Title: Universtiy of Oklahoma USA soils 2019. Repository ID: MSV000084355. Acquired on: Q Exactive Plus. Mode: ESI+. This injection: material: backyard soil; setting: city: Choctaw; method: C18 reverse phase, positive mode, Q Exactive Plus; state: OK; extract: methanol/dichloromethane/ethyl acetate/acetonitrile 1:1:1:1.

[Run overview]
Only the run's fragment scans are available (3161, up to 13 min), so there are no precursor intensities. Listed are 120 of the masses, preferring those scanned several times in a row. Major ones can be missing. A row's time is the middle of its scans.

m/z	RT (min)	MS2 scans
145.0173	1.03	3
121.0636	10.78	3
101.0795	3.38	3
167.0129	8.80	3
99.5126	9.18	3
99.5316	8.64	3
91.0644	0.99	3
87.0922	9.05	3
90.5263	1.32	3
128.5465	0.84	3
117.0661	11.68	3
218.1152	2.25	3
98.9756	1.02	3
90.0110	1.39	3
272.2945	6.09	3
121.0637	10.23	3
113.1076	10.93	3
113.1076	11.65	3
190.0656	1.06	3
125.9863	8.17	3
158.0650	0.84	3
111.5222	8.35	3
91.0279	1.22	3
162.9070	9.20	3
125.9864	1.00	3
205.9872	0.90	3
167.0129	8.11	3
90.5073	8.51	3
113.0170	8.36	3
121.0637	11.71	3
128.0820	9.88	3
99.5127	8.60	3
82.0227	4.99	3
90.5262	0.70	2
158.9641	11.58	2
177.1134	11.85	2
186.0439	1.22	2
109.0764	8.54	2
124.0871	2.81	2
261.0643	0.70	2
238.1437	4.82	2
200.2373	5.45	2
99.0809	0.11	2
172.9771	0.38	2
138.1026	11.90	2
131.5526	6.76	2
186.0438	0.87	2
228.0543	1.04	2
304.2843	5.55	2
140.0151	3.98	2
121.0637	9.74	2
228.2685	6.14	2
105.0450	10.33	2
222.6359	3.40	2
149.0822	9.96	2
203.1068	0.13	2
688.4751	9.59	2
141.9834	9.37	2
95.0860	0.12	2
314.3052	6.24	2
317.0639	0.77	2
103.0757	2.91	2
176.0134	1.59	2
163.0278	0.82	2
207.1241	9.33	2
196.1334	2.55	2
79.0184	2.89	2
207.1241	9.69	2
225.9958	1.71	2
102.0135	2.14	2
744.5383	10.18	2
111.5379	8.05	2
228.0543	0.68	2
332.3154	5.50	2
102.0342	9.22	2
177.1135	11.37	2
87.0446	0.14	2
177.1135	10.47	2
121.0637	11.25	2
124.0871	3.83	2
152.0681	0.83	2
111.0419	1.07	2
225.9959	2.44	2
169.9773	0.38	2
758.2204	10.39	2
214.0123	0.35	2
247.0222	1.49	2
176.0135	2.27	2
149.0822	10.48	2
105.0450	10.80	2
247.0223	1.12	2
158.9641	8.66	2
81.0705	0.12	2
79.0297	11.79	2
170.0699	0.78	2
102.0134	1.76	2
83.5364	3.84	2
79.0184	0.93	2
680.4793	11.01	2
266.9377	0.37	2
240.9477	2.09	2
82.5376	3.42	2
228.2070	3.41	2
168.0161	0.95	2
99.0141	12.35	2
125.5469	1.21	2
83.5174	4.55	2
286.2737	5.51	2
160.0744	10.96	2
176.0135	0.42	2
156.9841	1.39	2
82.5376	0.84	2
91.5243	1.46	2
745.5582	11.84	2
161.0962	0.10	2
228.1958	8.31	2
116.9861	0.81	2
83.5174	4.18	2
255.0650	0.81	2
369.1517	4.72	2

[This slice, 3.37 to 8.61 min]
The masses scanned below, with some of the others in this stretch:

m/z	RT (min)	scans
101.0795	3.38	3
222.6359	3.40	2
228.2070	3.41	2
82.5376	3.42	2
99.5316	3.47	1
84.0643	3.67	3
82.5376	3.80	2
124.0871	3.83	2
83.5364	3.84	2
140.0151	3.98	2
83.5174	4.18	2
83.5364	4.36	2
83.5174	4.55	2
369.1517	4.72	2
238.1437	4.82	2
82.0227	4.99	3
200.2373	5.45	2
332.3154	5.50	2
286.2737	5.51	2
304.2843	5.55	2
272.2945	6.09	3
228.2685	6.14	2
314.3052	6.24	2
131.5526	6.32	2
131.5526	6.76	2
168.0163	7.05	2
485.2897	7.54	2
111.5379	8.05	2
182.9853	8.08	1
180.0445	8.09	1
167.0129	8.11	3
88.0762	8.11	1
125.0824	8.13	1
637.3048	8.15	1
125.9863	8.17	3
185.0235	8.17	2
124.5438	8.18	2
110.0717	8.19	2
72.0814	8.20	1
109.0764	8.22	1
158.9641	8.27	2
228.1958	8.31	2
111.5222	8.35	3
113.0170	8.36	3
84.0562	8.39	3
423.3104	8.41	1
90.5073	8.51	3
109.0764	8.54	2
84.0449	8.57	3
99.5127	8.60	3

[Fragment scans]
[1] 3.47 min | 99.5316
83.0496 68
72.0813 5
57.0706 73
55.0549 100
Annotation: Formula: undetermined. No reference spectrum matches.

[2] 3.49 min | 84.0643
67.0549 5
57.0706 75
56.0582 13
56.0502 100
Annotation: Formula: undetermined. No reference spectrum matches.

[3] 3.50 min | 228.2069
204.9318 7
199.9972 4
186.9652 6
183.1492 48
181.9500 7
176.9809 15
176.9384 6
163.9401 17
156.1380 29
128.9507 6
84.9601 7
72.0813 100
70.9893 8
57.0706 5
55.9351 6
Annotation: Best ion formula, uncertain: C12H26N3O+. The call may need more than this one scan.
Peaks:
- m/z 57.0706 C4H9+
- m/z 72.0813 C4H10N+
- m/z 156.1380 C9H18NO+ (C3H8N2 lost)
- m/z 183.1492 C10H19N2O+ (C2H7N lost)

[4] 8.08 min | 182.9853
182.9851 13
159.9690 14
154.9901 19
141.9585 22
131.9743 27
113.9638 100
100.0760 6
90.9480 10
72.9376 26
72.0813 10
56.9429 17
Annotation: Likely inorganic or metal-containing ion.

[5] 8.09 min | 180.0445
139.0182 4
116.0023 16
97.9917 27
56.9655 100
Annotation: Likely calcium adduct ion: CaC6H10N3O+.

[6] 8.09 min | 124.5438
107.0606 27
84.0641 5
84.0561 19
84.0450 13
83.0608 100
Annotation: Formula: undetermined. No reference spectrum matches.

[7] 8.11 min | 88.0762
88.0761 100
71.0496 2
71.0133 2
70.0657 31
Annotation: Ion C4H10NO+, likely [M+H]+ of C4H9NO; structure open.
Candidates for C4H9NO [M+H]+, with the chance of each:
- 3-aminobut-3-en-2-ol, C=C(N)C(C)O, p=0.29
- 2-(1-Aziridinyl)ethanol, OCCN1CC1, p=0.10
- 2-aminobut-3-en-2-ol, C=CC(C)(N)O, p=0.08
- none of these, p=0.53
Peaks:
- m/z 70.0657 C4H8N+ (H2O lost)
- m/z 71.0496 C4H7O+ (NH3 lost)
- m/z 88.0761 C4H10NO+ precursor

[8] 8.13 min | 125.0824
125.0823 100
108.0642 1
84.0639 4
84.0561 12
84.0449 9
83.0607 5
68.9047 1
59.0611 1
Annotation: By mass alone: 84.0449 C4H6NO+, 83.0607 C4H7N2+, 59.0611 C2H7N2+. Often a marker: 84.0449 (glutamate or glutamine fragment); isomers are possible. Formula: undetermined. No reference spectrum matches.

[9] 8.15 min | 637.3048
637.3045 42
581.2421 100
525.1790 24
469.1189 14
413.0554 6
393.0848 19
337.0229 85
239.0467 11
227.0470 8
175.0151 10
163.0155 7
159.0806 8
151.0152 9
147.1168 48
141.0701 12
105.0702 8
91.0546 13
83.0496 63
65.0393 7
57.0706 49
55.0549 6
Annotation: Best ion formula, uncertain: C33H51O8P2+.
Candidates for C33H50O8P2 [M+H]+, with the chance of each:
- CC(C)(C)c1ccc(OP2(=O)OCC3(CO2)COP(=O)(Oc2ccc(C(C)(C)C)cc2C(C)(C)C)OC3)c(C(C)(C)C)c1, p=0.49
- none of these, p=0.51
Peaks:
- m/z 55.0549 C4H7+
- m/z 57.0706 C4H9+
- m/z 65.0393 C5H5+
- m/z 83.0496 C5H7O+
- m/z 91.0546 C7H7+
- m/z 105.0702 C8H9+
- m/z 141.0701 C11H9+
- m/z 147.1168 C11H15+
- m/z 151.0152 C4H8O4P+
- m/z 159.0806 C11H11O+
- m/z 163.0155 C5H8O4P+
- m/z 175.0151 C6H8O4P+
- m/z 227.0470 C10H12O4P+
- m/z 393.0848 C15H23O8P2+
- m/z 413.0554 C17H19O8P2+
- m/z 469.1189 C21H27O8P2+
- m/z 525.1790 C25H35O8P2+
- m/z 581.2421 C29H43O8P2+ (C4H8 lost)
- m/z 637.3045 C33H51O8P2+ precursor

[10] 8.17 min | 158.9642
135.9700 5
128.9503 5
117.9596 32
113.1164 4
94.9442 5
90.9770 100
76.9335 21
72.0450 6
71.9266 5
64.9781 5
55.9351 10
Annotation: Likely salt cluster ion.

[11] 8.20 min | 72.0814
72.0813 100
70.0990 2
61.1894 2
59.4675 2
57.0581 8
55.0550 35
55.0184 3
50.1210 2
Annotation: Best ion formula, uncertain: C4H10N+.
Peaks:
- m/z 55.0550 C4H7+ (NH3 lost)
- m/z 72.0813 C4H10N+ precursor

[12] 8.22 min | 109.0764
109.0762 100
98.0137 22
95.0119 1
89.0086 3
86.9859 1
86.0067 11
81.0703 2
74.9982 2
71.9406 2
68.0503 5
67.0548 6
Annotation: Ion C6H9N2+, likely [M+H]+ of C6H8N2; structure open.

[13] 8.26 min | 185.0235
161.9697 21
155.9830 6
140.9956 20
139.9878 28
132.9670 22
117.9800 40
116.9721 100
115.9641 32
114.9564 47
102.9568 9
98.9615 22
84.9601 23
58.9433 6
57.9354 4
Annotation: Likely inorganic or metal-containing ion.

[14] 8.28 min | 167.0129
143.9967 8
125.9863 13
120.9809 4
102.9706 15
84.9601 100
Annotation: Likely calcium adduct ion: CaC5H7N2O2+.

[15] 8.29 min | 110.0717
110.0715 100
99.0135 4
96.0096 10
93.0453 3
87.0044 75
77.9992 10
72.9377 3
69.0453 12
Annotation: Ion C5H8N3+, likely [M+H]+ of C5H7N3; structure open.

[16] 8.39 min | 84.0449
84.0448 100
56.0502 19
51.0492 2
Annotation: Ion C4H6NO+, likely [M+H]+ of C4H5NO; structure open.
Peaks:
- m/z 56.0502 C3H6N+ (CO lost)
- m/z 84.0448 C4H6NO+ precursor

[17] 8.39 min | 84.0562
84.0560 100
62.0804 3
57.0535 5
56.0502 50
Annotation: Best ion formula, uncertain: C3H6N3+.

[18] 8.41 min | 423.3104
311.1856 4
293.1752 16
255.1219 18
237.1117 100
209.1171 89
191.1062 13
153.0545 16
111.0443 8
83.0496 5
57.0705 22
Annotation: Ion C25H43O5+, likely [M+H]+ of C25H42O5; structure open.
Peaks:
- m/z 57.0705 C4H9+
- m/z 83.0496 C5H7O+
- m/z 111.0443 C6H7O2+
- m/z 153.0545 C8H9O3+
- m/z 191.1062 C12H15O2+
- m/z 209.1171 C12H17O3+
- m/z 237.1117 C13H17O4+
- m/z 255.1219 C13H19O5+
- m/z 293.1752 C17H25O4+
- m/z 311.1856 C17H27O5+

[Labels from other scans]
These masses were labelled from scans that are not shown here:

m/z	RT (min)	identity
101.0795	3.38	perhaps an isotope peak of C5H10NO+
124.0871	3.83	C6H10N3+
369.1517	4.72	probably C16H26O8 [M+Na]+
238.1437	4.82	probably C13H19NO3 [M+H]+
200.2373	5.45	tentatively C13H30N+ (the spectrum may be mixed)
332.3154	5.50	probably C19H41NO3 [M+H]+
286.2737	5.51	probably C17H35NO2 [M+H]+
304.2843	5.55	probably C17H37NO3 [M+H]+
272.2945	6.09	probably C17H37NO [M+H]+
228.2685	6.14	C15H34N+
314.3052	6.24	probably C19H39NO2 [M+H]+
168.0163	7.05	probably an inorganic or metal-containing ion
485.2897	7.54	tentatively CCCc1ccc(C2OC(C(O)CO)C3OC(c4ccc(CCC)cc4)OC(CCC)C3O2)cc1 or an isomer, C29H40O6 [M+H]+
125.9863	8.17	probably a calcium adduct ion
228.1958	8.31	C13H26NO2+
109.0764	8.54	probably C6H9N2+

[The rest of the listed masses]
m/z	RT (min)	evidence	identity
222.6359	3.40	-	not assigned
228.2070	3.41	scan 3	tentatively C12H26N3O+
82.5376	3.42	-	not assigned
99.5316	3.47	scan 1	not assigned
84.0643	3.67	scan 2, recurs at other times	not assigned (perhaps background, or a peak's tail)
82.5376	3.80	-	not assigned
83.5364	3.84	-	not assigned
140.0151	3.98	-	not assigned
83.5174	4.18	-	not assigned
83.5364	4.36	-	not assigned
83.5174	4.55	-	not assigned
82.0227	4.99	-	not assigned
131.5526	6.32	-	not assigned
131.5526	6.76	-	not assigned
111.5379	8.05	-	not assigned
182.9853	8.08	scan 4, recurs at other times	probably an inorganic or metal-containing ion (perhaps background, or a peak's tail)
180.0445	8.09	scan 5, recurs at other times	probably a calcium adduct ion (perhaps background, or a peak's tail)
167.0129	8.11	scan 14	probably a calcium adduct ion
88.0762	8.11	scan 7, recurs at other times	probably C4H9NO [M+H]+ (perhaps background, or a peak's tail)
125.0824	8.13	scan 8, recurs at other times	not assigned (perhaps background, or a peak's tail)
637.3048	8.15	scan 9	tentatively C33H51O8P2+
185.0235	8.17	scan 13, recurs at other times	probably an inorganic or metal-containing ion (perhaps background, or a peak's tail)
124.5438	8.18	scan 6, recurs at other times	not assigned (perhaps background, or a peak's tail)
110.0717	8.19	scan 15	probably C5H7N3 [M+H]+
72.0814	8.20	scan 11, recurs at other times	tentatively C4H10N+ (perhaps background, or a peak's tail)
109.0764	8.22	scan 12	probably C6H8N2 [M+H]+
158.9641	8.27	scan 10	probably a salt cluster ion
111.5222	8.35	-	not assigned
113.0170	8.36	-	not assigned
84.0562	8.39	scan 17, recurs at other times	tentatively C3H6N3+ (perhaps background, or a peak's tail)
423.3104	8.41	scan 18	probably C25H42O5 [M+H]+
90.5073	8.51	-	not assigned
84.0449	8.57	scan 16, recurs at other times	probably C4H5NO [M+H]+ (perhaps background, or a peak's tail)
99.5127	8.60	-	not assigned